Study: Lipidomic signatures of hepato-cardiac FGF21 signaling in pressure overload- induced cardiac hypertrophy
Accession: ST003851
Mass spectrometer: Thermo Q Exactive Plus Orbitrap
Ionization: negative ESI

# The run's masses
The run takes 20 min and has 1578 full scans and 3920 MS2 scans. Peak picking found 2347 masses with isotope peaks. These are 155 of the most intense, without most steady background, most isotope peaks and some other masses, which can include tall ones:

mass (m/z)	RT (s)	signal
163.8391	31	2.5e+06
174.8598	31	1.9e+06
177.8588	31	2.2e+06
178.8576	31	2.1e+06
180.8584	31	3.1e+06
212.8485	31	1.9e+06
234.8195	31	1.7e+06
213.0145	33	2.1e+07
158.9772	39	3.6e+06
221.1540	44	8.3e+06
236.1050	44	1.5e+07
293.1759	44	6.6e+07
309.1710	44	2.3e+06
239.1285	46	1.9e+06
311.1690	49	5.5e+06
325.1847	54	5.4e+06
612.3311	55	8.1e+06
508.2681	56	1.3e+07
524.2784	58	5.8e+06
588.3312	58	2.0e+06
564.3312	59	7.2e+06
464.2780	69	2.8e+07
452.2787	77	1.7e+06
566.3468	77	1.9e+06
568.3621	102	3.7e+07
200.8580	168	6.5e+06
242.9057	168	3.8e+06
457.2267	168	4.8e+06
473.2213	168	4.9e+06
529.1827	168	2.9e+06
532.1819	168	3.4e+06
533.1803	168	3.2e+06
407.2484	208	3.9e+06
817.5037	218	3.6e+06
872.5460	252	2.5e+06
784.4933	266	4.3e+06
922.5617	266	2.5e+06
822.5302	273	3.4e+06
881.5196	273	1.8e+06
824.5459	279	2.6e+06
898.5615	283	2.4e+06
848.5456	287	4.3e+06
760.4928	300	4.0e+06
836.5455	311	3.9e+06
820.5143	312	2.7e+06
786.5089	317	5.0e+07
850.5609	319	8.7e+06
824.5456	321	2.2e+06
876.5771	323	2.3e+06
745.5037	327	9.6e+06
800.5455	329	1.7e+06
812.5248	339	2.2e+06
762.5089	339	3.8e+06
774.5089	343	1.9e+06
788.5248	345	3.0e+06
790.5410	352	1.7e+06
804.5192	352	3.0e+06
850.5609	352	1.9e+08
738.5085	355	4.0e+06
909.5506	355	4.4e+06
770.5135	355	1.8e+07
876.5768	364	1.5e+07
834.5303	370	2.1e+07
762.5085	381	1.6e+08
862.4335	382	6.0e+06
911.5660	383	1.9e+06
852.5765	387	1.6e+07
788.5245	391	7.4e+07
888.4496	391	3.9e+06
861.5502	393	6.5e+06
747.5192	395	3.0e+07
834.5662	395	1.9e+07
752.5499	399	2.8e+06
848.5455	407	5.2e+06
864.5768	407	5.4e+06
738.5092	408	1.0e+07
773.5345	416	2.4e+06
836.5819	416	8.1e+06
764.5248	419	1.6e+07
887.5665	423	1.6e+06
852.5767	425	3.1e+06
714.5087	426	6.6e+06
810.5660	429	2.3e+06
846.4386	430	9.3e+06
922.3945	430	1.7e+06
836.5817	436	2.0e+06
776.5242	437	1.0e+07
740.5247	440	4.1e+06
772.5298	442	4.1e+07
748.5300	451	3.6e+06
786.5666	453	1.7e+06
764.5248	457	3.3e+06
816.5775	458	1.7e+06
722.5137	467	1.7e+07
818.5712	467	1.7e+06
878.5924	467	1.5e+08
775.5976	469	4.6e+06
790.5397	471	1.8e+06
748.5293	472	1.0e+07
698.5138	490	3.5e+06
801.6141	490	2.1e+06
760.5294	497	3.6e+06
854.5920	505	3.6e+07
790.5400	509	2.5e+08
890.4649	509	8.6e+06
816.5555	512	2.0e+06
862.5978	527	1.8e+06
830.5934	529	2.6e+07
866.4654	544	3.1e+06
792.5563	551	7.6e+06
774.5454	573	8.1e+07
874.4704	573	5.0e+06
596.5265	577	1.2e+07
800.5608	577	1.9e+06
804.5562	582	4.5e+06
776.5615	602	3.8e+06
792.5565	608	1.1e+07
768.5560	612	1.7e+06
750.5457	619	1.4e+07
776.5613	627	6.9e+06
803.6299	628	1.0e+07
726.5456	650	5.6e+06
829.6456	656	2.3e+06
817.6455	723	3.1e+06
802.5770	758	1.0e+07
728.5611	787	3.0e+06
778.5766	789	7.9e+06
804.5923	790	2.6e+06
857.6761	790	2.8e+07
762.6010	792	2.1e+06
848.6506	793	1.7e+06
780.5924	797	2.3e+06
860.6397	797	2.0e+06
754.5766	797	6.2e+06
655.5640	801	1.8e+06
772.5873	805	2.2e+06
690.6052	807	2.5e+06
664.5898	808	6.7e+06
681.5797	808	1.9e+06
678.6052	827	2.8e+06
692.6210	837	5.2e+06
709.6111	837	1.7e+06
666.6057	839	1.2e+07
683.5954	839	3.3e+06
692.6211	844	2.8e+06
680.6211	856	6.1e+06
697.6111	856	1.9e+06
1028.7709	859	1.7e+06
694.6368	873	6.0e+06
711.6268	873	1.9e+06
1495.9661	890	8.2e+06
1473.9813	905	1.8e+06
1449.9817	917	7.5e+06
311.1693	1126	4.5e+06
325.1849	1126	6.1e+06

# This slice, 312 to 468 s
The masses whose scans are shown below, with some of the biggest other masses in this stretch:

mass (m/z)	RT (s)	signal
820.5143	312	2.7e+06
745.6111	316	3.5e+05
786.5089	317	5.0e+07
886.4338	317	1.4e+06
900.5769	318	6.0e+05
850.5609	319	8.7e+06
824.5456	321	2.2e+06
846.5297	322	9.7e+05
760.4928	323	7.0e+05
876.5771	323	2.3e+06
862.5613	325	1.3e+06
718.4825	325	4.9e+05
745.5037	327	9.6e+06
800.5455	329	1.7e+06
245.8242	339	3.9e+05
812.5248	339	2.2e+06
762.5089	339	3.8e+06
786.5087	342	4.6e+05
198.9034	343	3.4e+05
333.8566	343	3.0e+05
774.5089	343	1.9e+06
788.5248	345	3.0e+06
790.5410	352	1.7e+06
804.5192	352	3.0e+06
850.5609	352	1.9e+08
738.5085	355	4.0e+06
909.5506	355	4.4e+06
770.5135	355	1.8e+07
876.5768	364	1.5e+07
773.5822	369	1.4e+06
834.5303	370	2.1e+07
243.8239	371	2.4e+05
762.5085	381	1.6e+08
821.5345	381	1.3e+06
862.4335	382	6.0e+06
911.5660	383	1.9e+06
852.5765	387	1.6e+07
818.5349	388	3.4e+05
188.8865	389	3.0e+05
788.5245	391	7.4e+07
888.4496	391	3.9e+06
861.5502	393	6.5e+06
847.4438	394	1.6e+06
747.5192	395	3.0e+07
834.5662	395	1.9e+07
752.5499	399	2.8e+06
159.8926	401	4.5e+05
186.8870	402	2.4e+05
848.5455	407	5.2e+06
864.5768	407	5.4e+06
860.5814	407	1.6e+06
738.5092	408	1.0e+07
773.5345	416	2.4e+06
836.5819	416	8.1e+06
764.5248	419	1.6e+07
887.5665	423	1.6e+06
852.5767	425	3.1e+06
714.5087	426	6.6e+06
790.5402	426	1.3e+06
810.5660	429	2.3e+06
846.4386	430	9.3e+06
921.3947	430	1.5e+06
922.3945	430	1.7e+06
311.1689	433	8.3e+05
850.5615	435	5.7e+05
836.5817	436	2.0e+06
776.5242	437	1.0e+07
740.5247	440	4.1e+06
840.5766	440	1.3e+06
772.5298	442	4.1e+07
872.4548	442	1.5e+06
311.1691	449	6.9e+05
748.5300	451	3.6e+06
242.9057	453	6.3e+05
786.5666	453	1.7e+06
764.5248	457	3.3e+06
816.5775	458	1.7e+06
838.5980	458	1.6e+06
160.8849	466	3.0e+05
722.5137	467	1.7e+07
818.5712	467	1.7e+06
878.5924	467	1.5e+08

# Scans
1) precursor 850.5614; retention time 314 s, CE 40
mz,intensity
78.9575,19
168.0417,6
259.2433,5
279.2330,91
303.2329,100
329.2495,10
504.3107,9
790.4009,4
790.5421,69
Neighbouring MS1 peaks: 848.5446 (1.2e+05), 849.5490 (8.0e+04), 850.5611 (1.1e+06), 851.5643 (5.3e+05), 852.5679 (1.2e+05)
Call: Level 3: PC 18:2_20:4 | C46H80NO8P | [M+HCOO]-. Double-bond positions are not determined.
Annotated peaks: 259.2433: C19H31-; 279.2330: C18H31O2-; 303.2329: C20H31O2-

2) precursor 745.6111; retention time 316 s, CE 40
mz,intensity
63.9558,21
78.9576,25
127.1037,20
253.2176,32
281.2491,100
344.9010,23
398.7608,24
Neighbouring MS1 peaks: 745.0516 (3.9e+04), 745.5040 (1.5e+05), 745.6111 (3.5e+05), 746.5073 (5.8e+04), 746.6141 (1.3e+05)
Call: Formula candidates: C45H81N2O6- 0.14; C43H86O7P- 0.12.

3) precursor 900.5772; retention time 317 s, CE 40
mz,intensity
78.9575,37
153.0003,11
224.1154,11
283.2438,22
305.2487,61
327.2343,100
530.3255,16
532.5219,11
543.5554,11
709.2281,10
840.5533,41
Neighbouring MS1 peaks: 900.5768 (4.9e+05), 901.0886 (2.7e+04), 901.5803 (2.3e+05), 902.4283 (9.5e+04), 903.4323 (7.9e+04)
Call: Fragments are those of a phosphatidylcholine. Mass fits PC 20:3_22:6, C50H82NO8P, as [M+HCOO]-.
Annotated peaks: 283.2438: C21H31-; 305.2487: C20H33O2-; 530.3255: C27H49NO7P-; 840.5533: C49H79NO8P-

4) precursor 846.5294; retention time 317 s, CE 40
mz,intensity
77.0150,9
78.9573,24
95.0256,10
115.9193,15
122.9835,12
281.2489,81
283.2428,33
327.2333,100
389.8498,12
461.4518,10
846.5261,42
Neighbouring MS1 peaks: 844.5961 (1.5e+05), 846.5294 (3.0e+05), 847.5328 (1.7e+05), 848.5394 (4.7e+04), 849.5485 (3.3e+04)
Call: Composition C45H78NNaO10P-; not identified further. This ion alone may not settle the call.
Annotated peaks: 281.2489: C18H33O2-; 283.2428: C21H31-; 327.2333: C22H31O2-; 846.5261: C45H78NNaO10P- (precursor)

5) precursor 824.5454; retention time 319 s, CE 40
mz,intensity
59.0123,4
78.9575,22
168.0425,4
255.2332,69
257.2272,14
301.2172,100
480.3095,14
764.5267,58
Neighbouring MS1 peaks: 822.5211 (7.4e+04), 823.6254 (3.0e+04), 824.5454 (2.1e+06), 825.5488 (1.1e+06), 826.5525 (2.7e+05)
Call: PC 16:0_20:5, C44H78NO8P, [M+HCOO]-; phosphatidylcholine by its class-specific fragments. Double-bond positions are not determined.
Annotated peaks: 168.0425: C4H11NO4P-; 255.2332: C16H31O2-; 257.2272: C19H29-; 301.2172: C20H29O2-; 480.3095: C23H47NO7P-

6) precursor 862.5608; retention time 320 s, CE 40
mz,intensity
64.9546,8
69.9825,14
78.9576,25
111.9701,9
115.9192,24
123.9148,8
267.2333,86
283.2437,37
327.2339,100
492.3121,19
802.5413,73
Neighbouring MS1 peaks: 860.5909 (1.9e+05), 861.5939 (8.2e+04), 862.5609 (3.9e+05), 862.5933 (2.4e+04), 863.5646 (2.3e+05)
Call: The fragments point to phosphatidylcholine: PC 17:1_22:6, C47H80NO8P, [M+HCOO]-.
Annotated peaks: 267.2333: C17H31O2-; 283.2437: C21H31-; 492.3121: C31H42NO4-

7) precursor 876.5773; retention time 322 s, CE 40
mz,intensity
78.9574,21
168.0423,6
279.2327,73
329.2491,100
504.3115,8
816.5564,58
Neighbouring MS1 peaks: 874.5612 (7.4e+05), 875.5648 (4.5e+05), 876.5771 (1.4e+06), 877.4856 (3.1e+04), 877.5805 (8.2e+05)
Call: phosphatidylcholine; PC 18:2_22:5; C48H82NO8P; [M+HCOO]-. Chain lengths come from the fragments; sn-positions and double-bond positions are open.
Annotated peaks: 168.0423: C4H11NO4P-; 279.2327: C18H31O2-; 329.2491: C22H33O2-; 816.5564: C47H79NO8P-

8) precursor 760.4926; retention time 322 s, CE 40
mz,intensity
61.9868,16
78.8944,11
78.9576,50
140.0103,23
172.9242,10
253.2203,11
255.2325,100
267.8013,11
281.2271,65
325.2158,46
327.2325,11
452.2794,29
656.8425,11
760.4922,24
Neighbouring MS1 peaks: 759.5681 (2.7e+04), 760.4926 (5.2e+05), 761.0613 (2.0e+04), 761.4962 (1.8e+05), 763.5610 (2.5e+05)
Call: Composition C43H71NO8P-; not identified further. Likely class: Glycerophospholipids. A better scan would help confirm this.
Annotated peaks: 255.2325: C16H31O2-; 281.2271: C21H29-; 327.2325: C22H31O2-; 452.2794: C28H38NO4-; 760.4922: C43H71NO8P- (precursor)

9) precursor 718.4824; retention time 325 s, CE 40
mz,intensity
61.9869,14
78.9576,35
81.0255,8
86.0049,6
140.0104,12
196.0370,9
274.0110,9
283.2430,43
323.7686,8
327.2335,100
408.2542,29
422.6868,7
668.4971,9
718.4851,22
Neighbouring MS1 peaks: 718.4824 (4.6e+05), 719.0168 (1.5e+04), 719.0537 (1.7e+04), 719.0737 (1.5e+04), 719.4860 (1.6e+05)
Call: Composition C41H69NO7P-; not identified further. Likely class: Glycerophospholipids.
Annotated peaks: 140.0104: C6H4O4-•; 196.0370: C5H11NO5P-; 274.0110: C9H9NO7P-; 283.2430: C21H31-; 327.2335: C22H31O2-; 408.2542: C26H34NO3-; 718.4851: C41H69NO7P- (precursor)

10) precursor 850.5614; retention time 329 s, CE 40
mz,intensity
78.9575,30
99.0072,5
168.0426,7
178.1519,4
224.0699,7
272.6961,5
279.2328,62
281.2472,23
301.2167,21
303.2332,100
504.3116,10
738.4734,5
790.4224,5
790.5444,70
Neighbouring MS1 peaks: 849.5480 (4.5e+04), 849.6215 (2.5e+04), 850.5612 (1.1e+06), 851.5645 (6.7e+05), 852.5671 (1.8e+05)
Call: Ion C47H81NO10P-, likely [M+HCOO]- of C46H80NO8P; structure open. Likely class: Glycerophospholipids.
Annotated peaks: 168.0426: C4H11NO4P-; 224.0699: C7H15NO5P-; 279.2328: C18H31O2-; 301.2167: C20H29O2-; 303.2332: C20H31O2-

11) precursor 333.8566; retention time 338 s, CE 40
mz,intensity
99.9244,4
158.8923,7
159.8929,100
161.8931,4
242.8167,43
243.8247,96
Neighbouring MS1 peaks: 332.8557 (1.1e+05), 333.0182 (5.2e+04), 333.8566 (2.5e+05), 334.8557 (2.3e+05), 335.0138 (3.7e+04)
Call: Likely inorganic or metal-containing ion.

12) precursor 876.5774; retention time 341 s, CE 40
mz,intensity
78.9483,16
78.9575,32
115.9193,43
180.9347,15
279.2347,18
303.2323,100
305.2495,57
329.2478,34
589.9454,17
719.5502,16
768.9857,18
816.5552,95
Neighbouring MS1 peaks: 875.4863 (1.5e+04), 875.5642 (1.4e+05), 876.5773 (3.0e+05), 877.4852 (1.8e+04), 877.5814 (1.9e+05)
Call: [M+HCOO]- of PC 20:3_20:4, C48H82NO8P (rule-based lipid annotation).
Annotated peaks: 303.2323: C20H31O2-; 329.2478: C22H33O2-; 719.5502: C46H73NO5-•; 816.5552: C47H79NO8P-

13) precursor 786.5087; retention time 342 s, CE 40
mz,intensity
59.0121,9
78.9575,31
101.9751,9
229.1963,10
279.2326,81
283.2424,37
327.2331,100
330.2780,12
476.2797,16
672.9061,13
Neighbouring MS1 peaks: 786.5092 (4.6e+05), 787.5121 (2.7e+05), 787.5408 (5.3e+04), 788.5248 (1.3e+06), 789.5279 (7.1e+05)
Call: Lipid PE 18:2_22:6 (C45H74NO8P, [M-H]-), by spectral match.
Annotated peaks: 229.1963: C17H25-; 279.2326: C18H31O2-; 283.2424: C21H31-; 327.2331: C22H31O2-; 476.2797: C30H38NO4-

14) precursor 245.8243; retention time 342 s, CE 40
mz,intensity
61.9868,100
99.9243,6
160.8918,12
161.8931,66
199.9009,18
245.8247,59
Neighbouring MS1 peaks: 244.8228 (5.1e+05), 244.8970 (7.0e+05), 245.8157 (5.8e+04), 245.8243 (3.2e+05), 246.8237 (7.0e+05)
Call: Likely inorganic or metal-containing ion. The spectrum may be mixed.

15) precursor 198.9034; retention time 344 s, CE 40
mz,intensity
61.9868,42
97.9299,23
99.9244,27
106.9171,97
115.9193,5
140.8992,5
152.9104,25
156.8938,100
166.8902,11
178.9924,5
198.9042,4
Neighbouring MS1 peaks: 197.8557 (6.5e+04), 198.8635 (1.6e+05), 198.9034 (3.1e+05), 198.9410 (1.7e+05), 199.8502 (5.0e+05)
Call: Likely inorganic or metal-containing ion. The spectrum may be mixed.

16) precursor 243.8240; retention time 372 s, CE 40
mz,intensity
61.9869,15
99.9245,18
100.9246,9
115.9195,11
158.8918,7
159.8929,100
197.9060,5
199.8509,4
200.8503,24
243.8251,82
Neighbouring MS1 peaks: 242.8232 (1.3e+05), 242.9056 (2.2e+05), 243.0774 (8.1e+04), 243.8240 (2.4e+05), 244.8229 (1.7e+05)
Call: Likely inorganic or metal-containing ion.

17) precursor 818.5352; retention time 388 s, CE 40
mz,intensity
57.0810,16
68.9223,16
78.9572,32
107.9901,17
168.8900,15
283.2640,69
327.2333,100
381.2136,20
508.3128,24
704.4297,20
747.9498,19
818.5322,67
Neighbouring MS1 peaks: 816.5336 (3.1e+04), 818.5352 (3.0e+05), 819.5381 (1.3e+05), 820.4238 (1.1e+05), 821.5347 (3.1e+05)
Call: Best ion formula, uncertain: C46H77NO9P-. This ion alone may not settle the call.
Annotated peaks: 283.2640: C18H35O2-; 327.2333: C22H31O2-; 704.4297: C39H63NO8P-; 818.5322: C46H77NO9P- (precursor)

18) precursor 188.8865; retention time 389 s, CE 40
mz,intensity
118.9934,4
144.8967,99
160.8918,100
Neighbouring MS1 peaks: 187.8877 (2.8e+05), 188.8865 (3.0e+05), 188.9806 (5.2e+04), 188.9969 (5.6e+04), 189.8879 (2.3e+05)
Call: Likely inorganic or metal-containing ion.

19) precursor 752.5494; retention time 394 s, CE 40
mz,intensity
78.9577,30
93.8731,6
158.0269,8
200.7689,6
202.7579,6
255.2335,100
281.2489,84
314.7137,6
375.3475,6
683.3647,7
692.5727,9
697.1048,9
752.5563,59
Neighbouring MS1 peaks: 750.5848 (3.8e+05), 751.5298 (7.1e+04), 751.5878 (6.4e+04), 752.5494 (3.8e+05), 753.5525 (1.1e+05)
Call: Formula candidates: C46H74NO7- 0.16.

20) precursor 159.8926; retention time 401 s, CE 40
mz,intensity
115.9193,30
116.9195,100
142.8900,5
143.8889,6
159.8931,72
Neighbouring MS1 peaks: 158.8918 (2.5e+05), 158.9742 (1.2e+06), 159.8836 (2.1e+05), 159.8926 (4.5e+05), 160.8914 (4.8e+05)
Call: Likely inorganic or metal-containing ion.

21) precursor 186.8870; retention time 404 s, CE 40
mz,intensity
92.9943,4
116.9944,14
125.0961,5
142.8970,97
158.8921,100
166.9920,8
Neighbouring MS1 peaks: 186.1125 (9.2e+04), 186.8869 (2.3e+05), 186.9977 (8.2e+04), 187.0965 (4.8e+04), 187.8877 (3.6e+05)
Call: Likely inorganic or metal-containing ion.

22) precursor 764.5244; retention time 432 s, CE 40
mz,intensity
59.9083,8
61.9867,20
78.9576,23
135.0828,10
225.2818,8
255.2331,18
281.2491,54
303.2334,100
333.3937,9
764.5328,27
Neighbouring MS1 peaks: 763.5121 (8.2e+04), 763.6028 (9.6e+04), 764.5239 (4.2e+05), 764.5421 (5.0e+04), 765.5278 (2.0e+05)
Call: Composition C43H75NO8P-; not identified further.
Annotated peaks: 255.2331: C16H31O2-; 281.2491: C18H33O2-; 303.2334: C20H31O2-

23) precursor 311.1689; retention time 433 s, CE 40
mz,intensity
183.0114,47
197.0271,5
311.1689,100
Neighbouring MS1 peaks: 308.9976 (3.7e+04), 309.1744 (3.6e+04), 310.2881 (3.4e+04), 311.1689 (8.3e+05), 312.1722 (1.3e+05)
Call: Ion C17H27O3S-, likely [M-H]- of C17H28O3S; structure open. Likely class: Benzene and substituted derivatives.
Candidates for C17H28O3S [M-H]-, with the chance of each: 4-undecan-3-ylbenzenesulfonic acid, CCCCCCCCC(CC)c1ccc(S(=O)(=O)O)cc1: 0.13; 4-undecan-6-ylbenzenesulfonic acid, CCCCCC(CCCCC)c1ccc(S(=O)(=O)O)cc1: 0.11; C11-LAS, CCCCCCC(CCCC)c1ccc(S(=O)(=O)O)cc1: 0.07; 4-undecan-2-ylbenzenesulfonic acid, CCCCCCCCCC(C)c1ccc(S(=O)(=O)O)cc1: 0.07; not listed: 0.62
Annotated peaks: 183.0114: C8H7O3S-; 197.0271: C9H9O3S-; 311.1689: C17H27O3S- (precursor)

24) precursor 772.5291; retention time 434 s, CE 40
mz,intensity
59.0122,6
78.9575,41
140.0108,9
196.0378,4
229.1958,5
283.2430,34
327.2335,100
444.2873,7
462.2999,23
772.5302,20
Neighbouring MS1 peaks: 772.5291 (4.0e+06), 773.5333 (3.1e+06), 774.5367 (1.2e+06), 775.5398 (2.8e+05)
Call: Ion C45H75NO7P-, likely [M-H]- of C45H76NO7P; structure open. Likely class: Glycerophospholipids.
Annotated peaks: 140.0108: C2H7NO4P-; 196.0378: C5H11NO5P-; 229.1958: C17H25-; 283.2430: C21H31-; 327.2335: C22H31O2-; 444.2873: C23H43NO5P-; 772.5302: C45H75NO7P- (precursor)

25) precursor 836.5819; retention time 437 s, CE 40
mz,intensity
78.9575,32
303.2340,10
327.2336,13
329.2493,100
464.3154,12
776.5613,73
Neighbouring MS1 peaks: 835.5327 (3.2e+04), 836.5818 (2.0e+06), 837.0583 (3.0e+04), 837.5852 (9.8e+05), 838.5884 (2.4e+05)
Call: Ion C47H83NO9P-, likely [M+HCOO]- of C46H82NO7P; structure open. Likely class: Glycerophospholipids.
Annotated peaks: 327.2336: C22H31O2-; 329.2493: C22H33O2-; 464.3154: C23H47NO6P-; 776.5613: C45H79NO7P-

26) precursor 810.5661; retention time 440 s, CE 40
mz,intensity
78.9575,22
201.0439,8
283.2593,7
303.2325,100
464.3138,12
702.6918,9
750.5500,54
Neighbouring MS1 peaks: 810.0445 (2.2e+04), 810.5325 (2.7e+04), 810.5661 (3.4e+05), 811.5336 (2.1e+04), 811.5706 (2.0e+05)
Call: Ion C45H81NO9P-, likely [M+HCOO]- of C44H80NO7P; structure open. Likely class: Glycerophospholipids.
Annotated peaks: 303.2325: C20H31O2-; 464.3138: C23H47NO6P-

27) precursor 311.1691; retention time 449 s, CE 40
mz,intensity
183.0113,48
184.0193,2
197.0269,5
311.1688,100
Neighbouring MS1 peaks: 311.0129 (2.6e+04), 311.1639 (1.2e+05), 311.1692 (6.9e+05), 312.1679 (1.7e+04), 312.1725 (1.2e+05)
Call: Ion C17H27O3S-, likely [M-H]- of C17H28O3S; structure open. Likely class: Benzene and substituted derivatives.
Candidates for C17H28O3S [M-H]-, with the chance of each: 4-undecan-3-ylbenzenesulfonic acid, CCCCCCCCC(CC)c1ccc(S(=O)(=O)O)cc1: 0.13; 4-undecan-6-ylbenzenesulfonic acid, CCCCCC(CCCCC)c1ccc(S(=O)(=O)O)cc1: 0.11; C11-LAS, CCCCCCC(CCCC)c1ccc(S(=O)(=O)O)cc1: 0.07; 4-undecan-2-ylbenzenesulfonic acid, CCCCCCCCCC(C)c1ccc(S(=O)(=O)O)cc1: 0.07; not listed: 0.62
Annotated peaks: 183.0113: C8H7O3S-; 197.0269: C9H9O3S-; 311.1688: C17H27O3S- (precursor)

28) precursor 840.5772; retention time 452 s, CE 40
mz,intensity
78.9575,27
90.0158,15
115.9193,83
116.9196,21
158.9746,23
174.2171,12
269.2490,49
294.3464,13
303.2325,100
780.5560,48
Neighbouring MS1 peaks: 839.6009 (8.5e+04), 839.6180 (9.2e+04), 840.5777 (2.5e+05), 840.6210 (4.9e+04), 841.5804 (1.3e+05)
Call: [M+HCOO]- of PC 17:0_20:4, C45H82NO8P (rule-based lipid annotation). Double-bond positions are not determined.
Annotated peaks: 269.2490: C17H33O2-; 303.2325: C20H31O2-; 780.5560: C44H79NO8P-

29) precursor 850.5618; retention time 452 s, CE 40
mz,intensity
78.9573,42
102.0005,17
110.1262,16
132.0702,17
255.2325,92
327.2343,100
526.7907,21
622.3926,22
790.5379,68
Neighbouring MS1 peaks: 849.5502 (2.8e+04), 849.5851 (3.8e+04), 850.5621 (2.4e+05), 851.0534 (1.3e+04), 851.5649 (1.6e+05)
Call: PC 16:0_22:6, C46H80NO8P, [M+HCOO]-; phosphatidylcholine by its class-specific fragments. Chain lengths come from the fragments; sn-positions and double-bond positions are open.
Annotated peaks: 255.2325: C16H31O2-; 790.5379: C45H77NO8P-

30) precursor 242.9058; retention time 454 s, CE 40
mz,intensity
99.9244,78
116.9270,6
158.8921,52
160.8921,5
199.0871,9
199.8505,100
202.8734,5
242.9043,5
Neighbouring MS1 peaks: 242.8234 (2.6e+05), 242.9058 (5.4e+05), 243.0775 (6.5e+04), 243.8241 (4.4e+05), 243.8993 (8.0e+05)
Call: Likely inorganic or metal-containing ion.

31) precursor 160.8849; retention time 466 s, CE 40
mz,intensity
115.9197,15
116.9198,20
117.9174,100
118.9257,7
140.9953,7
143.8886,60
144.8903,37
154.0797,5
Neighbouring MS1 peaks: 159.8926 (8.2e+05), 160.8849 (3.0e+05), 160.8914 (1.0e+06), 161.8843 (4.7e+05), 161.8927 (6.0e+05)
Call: Likely inorganic or metal-containing ion. The spectrum may be mixed.

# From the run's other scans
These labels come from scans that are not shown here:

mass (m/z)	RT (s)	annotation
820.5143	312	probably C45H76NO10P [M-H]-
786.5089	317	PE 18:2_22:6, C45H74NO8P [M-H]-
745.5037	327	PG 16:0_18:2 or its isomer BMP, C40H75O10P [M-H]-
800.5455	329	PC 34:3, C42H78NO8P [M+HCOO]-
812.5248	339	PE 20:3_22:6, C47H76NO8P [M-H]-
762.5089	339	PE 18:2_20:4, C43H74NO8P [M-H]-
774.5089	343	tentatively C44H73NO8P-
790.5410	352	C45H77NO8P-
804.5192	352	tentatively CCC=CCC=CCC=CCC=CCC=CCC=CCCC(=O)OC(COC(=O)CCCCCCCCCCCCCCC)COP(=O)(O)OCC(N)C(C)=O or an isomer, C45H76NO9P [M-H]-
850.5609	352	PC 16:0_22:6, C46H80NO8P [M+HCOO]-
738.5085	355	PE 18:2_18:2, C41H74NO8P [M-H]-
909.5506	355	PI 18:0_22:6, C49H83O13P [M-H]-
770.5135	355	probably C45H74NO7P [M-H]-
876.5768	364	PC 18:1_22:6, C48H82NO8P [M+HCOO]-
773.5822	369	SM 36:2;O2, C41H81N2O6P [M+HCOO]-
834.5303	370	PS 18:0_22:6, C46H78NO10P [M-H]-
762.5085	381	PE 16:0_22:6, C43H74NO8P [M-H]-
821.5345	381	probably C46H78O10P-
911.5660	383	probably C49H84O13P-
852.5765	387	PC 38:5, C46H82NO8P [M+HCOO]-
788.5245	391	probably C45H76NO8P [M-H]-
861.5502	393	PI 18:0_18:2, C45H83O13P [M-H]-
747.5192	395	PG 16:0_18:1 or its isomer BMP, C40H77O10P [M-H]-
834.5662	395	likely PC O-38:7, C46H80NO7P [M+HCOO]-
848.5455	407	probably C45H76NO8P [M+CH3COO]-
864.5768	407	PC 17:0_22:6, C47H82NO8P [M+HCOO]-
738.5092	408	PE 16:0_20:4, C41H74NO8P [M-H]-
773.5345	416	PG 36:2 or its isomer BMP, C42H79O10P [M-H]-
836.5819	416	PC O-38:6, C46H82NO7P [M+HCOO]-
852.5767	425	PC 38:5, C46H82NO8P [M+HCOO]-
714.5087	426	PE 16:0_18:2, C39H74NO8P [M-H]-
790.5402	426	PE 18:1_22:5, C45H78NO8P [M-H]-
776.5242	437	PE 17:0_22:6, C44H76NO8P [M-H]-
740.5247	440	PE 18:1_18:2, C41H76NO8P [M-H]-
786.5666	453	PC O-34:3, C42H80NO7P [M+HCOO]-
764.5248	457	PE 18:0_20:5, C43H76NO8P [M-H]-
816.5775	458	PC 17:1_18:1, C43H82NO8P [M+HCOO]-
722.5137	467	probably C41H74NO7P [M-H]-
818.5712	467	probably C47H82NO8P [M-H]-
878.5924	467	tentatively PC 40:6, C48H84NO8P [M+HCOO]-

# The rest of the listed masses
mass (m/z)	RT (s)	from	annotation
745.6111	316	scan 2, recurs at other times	not assigned (perhaps background, or a peak's tail)
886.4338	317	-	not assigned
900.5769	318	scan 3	PC 20:3_22:6, C50H82NO8P [M+HCOO]-
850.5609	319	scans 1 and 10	PC 18:2_20:4, C46H80NO8P [M+HCOO]-
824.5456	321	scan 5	PC 16:0_20:5, C44H78NO8P [M+HCOO]-
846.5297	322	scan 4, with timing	probably [M-H+HCOONa]- of the molecule that gives 824.5456 (PC 16:0_20:5)
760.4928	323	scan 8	probably C43H71NO8P-
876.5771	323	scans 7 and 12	PC 18:2_22:5, C48H82NO8P [M+HCOO]-
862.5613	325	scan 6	PC 17:1_22:6, C47H80NO8P [M+HCOO]-
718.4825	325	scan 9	C41H69NO7P-
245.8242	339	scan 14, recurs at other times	probably an inorganic or metal-containing ion (perhaps background, or a peak's tail)
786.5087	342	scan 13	putatively PE 18:2_22:6, C45H74NO8P [M-H]-
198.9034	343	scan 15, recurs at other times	probably an inorganic or metal-containing ion (perhaps background, or a peak's tail)
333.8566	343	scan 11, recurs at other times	probably an inorganic or metal-containing ion (perhaps background, or a peak's tail)
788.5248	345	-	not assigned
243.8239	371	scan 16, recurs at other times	probably an inorganic or metal-containing ion (perhaps background, or a peak's tail)
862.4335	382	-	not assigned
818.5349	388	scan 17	tentatively C46H77NO9P-
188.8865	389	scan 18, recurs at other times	probably an inorganic or metal-containing ion (perhaps background, or a peak's tail)
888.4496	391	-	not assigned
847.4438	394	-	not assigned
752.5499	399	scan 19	not assigned
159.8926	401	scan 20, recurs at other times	probably an inorganic or metal-containing ion (perhaps background, or a peak's tail)
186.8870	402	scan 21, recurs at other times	probably an inorganic or metal-containing ion (perhaps background, or a peak's tail)
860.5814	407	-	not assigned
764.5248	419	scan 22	C43H75NO8P-
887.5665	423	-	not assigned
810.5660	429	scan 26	probably C44H80NO7P [M+HCOO]-
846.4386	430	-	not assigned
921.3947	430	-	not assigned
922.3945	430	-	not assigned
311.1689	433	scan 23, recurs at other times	probably C17H28O3S [M-H]- (perhaps background, or a peak's tail)
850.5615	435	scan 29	PC 16:0_22:6, C46H80NO8P [M+HCOO]-
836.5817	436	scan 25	probably C46H82NO7P [M+HCOO]-
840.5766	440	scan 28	PC 17:0_20:4, C45H82NO8P [M+HCOO]-
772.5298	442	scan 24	probably C45H76NO7P [M-H]-
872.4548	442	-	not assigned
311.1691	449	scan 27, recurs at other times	probably C17H28O3S [M-H]- (perhaps background, or a peak's tail)
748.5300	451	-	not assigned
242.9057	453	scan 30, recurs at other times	probably an inorganic or metal-containing ion (perhaps background, or a peak's tail)
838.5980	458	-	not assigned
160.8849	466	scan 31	probably an inorganic or metal-containing ion

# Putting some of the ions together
- At 321 s, 2 masses probably come from one molecule, PC 16:0_20:5 (C44H78NO8P): 824.5456 [M+HCOO]- and 846.5297 [M-H+HCOONa]-.